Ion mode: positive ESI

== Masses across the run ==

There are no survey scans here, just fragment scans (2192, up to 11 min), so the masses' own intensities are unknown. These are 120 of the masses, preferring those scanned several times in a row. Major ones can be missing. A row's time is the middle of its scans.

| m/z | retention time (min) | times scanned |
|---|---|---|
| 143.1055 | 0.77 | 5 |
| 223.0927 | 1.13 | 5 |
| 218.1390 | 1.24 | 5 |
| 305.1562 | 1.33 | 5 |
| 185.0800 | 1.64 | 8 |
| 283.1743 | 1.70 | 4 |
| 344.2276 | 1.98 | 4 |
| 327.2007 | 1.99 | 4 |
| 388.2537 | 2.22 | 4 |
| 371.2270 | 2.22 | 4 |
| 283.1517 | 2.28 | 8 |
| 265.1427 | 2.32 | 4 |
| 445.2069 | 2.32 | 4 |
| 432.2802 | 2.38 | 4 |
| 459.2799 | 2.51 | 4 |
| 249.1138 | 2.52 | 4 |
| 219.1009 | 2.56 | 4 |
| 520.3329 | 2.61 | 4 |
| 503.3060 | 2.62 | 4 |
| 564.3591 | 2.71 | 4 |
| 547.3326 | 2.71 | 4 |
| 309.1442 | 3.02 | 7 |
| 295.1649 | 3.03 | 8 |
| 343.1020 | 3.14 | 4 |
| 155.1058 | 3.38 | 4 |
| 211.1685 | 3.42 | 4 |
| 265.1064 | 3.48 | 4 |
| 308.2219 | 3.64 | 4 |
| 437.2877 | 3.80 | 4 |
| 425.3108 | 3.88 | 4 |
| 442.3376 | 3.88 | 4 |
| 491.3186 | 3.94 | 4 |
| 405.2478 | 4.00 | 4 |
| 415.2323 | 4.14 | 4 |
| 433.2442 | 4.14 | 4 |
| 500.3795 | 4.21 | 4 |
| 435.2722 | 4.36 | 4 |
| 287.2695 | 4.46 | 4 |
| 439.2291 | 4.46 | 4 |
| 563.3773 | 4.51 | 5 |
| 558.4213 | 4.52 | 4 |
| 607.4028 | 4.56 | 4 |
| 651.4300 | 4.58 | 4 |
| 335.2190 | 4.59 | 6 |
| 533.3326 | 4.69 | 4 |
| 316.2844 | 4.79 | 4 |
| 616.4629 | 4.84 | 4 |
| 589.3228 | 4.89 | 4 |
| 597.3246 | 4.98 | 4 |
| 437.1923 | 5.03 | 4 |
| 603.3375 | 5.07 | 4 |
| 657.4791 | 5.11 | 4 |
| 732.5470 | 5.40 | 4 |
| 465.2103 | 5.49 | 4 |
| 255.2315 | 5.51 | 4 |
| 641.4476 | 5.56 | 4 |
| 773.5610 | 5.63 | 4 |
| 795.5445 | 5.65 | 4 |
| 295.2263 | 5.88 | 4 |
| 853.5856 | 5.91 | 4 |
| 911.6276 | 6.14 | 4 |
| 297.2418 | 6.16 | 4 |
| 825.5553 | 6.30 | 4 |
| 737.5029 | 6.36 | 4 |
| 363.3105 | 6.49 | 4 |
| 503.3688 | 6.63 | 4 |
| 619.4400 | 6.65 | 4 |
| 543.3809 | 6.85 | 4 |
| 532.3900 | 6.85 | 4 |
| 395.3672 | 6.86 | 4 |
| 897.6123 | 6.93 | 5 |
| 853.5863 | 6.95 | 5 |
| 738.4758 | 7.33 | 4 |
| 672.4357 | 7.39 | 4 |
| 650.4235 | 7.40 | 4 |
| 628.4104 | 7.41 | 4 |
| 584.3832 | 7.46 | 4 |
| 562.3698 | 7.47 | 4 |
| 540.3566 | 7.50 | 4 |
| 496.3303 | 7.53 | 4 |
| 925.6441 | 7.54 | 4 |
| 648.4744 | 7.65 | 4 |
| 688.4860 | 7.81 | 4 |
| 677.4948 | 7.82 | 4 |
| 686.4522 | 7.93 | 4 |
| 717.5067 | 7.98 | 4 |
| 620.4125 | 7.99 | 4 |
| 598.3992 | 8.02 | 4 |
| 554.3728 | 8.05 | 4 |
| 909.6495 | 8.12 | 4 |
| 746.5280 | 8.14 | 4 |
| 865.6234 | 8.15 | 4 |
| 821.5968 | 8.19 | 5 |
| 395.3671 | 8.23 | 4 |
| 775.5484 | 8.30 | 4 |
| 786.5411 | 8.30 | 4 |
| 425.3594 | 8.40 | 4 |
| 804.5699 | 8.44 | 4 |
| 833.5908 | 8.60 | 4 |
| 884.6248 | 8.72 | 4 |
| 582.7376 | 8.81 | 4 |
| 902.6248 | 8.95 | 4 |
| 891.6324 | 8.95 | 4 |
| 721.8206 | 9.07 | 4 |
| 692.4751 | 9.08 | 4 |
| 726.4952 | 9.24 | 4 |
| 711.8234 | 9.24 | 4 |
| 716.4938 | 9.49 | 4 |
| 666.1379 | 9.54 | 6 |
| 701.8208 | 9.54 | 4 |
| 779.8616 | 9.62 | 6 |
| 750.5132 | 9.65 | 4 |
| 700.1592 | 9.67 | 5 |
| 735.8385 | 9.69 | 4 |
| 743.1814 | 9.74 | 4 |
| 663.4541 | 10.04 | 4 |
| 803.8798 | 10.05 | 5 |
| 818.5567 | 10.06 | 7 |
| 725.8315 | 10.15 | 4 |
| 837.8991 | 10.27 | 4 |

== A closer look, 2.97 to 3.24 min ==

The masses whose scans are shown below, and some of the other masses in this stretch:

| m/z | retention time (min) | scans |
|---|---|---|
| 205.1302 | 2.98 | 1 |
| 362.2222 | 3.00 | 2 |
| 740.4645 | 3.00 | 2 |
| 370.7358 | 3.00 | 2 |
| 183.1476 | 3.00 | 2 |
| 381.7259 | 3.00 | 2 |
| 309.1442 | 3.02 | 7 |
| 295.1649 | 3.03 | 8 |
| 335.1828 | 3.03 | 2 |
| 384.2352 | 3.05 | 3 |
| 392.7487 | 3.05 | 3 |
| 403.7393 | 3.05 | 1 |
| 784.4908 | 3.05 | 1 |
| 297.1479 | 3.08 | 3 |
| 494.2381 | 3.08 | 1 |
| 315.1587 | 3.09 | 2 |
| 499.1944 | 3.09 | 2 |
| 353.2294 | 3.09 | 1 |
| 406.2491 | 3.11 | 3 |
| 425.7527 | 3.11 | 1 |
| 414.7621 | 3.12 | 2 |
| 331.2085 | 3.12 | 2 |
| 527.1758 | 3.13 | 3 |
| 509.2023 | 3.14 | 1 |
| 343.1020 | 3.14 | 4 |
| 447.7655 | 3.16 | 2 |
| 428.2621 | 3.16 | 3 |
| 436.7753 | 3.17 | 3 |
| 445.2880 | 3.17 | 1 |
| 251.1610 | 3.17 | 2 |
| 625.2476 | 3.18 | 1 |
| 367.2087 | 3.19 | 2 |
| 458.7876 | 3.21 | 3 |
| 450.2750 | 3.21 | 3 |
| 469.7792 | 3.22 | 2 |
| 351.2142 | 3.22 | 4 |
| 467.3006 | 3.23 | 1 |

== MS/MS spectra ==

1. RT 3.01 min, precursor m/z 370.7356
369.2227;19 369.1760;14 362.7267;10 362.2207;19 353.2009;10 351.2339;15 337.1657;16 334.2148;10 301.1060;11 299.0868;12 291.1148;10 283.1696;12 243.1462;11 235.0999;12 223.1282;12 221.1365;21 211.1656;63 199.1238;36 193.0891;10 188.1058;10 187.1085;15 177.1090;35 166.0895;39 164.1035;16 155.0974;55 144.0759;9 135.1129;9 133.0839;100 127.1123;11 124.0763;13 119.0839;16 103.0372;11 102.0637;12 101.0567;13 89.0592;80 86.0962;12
Low-mass fragments fit 144.0759 C5H10N3O2+, 135.1129 C5H15N2O2+, 127.1123 C8H15O+, 89.0592 C4H9O2+, 86.0962 C5H12N+. Formula: undetermined. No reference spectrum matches.

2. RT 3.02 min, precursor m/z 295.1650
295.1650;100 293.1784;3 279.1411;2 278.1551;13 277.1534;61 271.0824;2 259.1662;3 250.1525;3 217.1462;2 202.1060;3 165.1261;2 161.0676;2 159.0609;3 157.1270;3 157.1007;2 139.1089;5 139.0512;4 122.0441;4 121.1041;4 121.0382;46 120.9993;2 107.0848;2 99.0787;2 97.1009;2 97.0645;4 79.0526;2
Ion C15H23N2O4+, likely [M+H]+ of C15H22N2O4; structure open. This scan alone may not settle the call. Confidence 0.75.
Peak assignments: 97.0645: C6H9O+; 202.1060: C9H16NO4+ loss of C6H7N; 277.1534: C15H21N2O3+ loss of H2O; 295.1650: C15H23N2O4+ (precursor)

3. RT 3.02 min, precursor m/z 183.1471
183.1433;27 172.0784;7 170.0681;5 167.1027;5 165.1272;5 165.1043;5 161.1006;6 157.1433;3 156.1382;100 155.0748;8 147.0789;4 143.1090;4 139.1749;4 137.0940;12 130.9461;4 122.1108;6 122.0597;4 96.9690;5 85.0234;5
Formula: undetermined. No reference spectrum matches.

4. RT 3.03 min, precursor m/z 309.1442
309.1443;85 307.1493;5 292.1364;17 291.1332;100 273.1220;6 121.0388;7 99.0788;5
Ion C15H21N2O5+, likely [M+H]+ of C15H20N2O5; structure open. Confidence 0.83.
Peak assignments: 121.0388: C6H5N2O+; 273.1220: C15H17N2O3+ loss of 2 H2O; 291.1332: C15H19N2O4+ loss of H2O; 309.1443: C15H21N2O5+ (precursor)

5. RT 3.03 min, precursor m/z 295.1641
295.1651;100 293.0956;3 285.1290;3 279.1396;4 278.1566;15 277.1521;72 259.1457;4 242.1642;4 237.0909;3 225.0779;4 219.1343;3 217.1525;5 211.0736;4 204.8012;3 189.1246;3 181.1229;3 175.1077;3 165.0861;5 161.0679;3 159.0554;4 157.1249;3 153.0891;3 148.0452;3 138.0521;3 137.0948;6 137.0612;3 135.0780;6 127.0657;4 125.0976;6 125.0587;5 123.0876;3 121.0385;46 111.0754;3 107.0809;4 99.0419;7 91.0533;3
Ion formula probably C15H23N2O4+. This scan alone may not settle the call.

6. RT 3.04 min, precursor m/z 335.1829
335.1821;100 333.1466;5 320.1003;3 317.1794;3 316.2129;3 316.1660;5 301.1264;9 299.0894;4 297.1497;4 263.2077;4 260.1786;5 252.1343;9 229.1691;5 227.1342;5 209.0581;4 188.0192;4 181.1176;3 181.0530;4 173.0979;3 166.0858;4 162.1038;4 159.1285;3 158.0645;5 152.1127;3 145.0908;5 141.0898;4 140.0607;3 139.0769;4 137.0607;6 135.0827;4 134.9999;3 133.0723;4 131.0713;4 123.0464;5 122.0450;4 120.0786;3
Ion formula probably C17H28NaO5+. This scan alone may not settle the call.

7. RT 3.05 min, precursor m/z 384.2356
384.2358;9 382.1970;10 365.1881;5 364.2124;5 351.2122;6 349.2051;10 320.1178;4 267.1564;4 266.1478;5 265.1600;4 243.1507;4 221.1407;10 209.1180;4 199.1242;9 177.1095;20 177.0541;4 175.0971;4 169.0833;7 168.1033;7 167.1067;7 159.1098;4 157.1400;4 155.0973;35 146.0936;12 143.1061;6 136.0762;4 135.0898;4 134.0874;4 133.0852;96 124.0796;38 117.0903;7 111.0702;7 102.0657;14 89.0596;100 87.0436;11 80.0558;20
Low-mass fragments fit 102.0657 C3H8N3O+, 89.0596 C4H9O2+, 87.0436 C4H7O2+. Formula: undetermined. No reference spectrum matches.

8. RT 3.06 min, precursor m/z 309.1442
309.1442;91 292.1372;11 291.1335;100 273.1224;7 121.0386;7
Ion C15H21N2O5+, likely [M+H]+ of C15H20N2O5; structure open. Confidence 0.83.
Peak assignments: 121.0386: C6H5N2O+; 273.1224: C15H17N2O3+ loss of 2 H2O; 291.1335: C15H19N2O4+ loss of H2O; 309.1442: C15H21N2O5+ (precursor)

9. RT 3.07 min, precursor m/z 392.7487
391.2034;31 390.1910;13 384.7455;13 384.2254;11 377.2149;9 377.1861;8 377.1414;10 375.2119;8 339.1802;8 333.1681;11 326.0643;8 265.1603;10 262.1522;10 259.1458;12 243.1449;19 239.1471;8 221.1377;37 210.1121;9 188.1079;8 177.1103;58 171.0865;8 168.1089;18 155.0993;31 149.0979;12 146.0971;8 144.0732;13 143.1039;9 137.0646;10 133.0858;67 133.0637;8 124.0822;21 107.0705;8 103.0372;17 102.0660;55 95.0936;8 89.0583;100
Low-mass fragments fit 133.0858 C6H13O3+, 107.0705 C4H11O3+, 102.0660 C3H8N3O+. Formula: undetermined. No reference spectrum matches.

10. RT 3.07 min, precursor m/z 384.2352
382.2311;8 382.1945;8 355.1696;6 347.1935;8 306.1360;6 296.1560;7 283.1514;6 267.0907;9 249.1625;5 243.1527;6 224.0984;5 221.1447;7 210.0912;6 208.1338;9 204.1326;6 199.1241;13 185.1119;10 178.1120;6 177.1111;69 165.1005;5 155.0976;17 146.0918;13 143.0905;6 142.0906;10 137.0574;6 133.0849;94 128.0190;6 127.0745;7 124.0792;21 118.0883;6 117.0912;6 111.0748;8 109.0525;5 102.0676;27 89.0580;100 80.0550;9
Low-mass fragments fit 146.0918 C5H12N3O2+, 117.0912 C6H13O2+. Formula: undetermined. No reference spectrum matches.

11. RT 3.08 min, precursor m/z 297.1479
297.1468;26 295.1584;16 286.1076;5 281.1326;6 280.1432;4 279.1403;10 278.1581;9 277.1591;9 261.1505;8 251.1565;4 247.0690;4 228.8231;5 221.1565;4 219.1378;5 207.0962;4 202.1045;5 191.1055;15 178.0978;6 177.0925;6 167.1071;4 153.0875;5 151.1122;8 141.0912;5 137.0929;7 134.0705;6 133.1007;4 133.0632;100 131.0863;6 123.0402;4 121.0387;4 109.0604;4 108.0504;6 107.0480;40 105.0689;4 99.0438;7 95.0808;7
Ion formula probably C19H21O3+. May be an in-source fragment.

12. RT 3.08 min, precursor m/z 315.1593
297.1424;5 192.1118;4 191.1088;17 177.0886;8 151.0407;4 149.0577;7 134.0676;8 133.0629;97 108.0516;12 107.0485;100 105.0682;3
The ion is C19H23O4+. This scan alone may not settle the call. Much of the strong signal is not assigned to this ion.

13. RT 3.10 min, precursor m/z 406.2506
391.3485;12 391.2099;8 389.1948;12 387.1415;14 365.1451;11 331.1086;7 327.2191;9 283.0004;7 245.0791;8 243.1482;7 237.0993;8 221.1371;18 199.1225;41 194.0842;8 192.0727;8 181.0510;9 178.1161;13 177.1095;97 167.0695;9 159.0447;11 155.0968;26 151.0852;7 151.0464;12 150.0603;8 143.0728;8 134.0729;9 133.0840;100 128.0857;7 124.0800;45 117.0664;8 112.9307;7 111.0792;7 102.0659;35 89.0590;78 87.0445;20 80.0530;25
Low-mass fragments fit 102.0659 C3H8N3O+, 89.0590 C4H9O2+, 87.0445 C4H7O2+. Formula: undetermined. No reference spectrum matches.

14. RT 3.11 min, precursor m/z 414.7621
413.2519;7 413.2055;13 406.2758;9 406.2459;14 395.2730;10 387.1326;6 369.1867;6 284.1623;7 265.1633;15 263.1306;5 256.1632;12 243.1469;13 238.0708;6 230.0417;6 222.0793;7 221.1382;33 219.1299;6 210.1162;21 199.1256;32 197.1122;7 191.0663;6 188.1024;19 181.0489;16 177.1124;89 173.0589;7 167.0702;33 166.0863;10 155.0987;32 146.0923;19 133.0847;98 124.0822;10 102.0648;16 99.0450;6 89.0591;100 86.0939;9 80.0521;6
Low-mass fragments fit 166.0863 C9H12NO2+, 146.0923 C5H12N3O2+, 89.0591 C4H9O2+. Formula: undetermined. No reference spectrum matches.

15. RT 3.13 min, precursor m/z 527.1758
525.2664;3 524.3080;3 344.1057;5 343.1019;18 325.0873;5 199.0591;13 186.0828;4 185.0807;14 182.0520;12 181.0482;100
Tentatively COc1cc(C(=O)OCC2OC(Oc3cc(OC)c(OC)c(OC)c3)C(O)C(O)C2O)cc(OC)c1O or a related isomer (C24H30O13, [M+H]+). This scan alone may not settle the call. Confidence 0.52.
Peak assignments: 181.0482: C9H9O4+; 185.0807: C9H13O4+; 199.0591: C9H11O5+; 343.1019: C15H19O9+

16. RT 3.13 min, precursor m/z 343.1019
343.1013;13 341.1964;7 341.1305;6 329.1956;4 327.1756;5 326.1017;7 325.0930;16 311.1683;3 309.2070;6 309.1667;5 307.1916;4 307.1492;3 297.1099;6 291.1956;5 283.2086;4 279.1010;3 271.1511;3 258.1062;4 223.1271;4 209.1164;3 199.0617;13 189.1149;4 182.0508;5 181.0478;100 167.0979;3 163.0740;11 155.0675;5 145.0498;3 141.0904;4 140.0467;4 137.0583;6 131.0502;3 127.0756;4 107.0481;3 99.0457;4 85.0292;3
The ion is C15H19O9+. This scan alone may not settle the call.

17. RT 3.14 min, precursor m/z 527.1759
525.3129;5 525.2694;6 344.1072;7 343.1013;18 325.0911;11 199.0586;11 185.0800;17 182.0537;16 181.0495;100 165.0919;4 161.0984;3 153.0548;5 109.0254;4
Tentatively COc1cc(C(=O)OCC2OC(Oc3cc(OC)c(OC)c(OC)c3)C(O)C(O)C2O)cc(OC)c1O or a related isomer (C24H30O13, [M+H]+). Confidence 0.52. Likely class: Tannins.
Peak assignments: 153.0548: C8H9O3+; 181.0495: C9H9O4+; 185.0800: C9H13O4+; 325.0911: C15H17O8+; 343.1013: C15H19O9+
Structure candidates for C24H30O13 [M+H]+, most likely first: 0.12 COc1cc(C(=O)OCC2OC(Oc3cc(OC)c(OC)c(OC)c3)C(O)C(O)C2O)cc(OC)c1O; 0.04 COc1cc(OC)c(OC2OC(COC(=O)c3cc(OC)c(O)c(OC)c3)C(O)C(O)C2O)c(OC)c1 (in silico); 0.84 not listed

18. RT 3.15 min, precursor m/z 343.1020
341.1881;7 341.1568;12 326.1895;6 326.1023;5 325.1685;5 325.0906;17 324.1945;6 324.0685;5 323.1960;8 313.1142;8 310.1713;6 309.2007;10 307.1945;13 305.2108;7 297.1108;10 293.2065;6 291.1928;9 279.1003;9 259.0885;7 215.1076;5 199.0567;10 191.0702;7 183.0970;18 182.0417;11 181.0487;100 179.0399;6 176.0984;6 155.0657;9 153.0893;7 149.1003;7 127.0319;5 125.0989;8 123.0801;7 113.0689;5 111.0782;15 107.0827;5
Ion formula probably C15H19O9+. Confidence 0.79.
Peak assignments: 123.0801: C8H11O+; 181.0487: C9H9O4+; 191.0702: C11H11O3+; 325.0906: C15H17O8+ loss of H2O

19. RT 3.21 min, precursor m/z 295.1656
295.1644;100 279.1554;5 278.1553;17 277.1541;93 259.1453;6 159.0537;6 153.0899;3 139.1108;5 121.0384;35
Ion C15H23N2O4+, likely [M+H]+ of C15H22N2O4; structure open. This scan alone may not settle the call. Confidence 0.77.
Peak assignments: 121.0384: C6H5N2O+; 139.1108: C9H15O+; 277.1541: C15H21N2O3+ loss of H2O; 295.1644: C15H23N2O4+ (precursor)

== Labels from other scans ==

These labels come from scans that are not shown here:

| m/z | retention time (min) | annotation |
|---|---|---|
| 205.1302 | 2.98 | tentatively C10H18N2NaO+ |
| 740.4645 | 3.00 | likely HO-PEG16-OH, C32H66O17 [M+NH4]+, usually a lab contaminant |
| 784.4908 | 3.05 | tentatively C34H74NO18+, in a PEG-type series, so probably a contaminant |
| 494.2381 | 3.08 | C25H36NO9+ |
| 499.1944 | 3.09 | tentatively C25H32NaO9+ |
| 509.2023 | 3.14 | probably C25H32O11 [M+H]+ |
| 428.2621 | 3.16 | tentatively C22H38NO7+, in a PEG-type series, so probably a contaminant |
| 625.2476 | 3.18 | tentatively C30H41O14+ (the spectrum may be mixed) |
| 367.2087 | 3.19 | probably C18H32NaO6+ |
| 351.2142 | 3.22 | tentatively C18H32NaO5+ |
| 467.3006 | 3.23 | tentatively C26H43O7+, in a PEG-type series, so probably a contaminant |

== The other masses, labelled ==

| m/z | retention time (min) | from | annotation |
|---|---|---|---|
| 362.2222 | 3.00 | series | probably an ethoxylated polymer, in a series 44.026 Da apart in neutral mass |
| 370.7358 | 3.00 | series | probably an ethoxylated polymer, in a series 44.026 Da apart in neutral mass |
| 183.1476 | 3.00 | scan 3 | unlabelled |
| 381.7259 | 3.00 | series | probably an ethoxylated polymer, in a series 44.026 Da apart in neutral mass |
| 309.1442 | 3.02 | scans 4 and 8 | probably C15H20N2O5 [M+H]+ |
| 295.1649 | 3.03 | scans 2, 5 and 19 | probably C15H22N2O4 [M+H]+ |
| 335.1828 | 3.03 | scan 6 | tentatively C17H28NaO5+ |
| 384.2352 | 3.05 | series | probably an ethoxylated polymer, in a series 44.026 Da apart in neutral mass |
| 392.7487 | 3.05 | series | probably an ethoxylated polymer, in a series 44.026 Da apart in neutral mass |
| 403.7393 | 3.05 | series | probably an ethoxylated polymer, in a series 44.026 Da apart in neutral mass |
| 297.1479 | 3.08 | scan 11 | tentatively C19H21O3+ |
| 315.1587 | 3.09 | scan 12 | probably C19H23O4+ (the spectrum may be mixed) |
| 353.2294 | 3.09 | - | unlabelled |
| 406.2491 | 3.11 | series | probably an ethoxylated polymer, in a series 44.026 Da apart in neutral mass |
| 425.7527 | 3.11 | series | probably an ethoxylated polymer, in a series 44.026 Da apart in neutral mass |
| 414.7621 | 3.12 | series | probably an ethoxylated polymer, in a series 44.026 Da apart in neutral mass |
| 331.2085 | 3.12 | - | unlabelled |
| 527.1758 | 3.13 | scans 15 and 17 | tentatively COc1cc(C(=O)OCC2OC(Oc3cc(OC)c(OC)c(OC)c3)C(O)C(O)C2O)cc(OC)c1O or an isomer, C24H30O13 [M+H]+ |
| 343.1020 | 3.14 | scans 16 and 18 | probably C15H19O9+ |
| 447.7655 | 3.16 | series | probably an ethoxylated polymer, in a series 44.026 Da apart in neutral mass |
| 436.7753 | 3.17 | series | probably an ethoxylated polymer, in a series 44.026 Da apart in neutral mass |
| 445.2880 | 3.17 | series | probably an ethoxylated polymer, in a series 44.026 Da apart in neutral mass |
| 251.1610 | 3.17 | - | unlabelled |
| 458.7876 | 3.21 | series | probably an ethoxylated polymer, in a series 44.026 Da apart in neutral mass |
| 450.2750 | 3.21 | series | probably an ethoxylated polymer, in a series 44.026 Da apart in neutral mass |
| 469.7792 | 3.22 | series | probably an ethoxylated polymer, in a series 44.026 Da apart in neutral mass |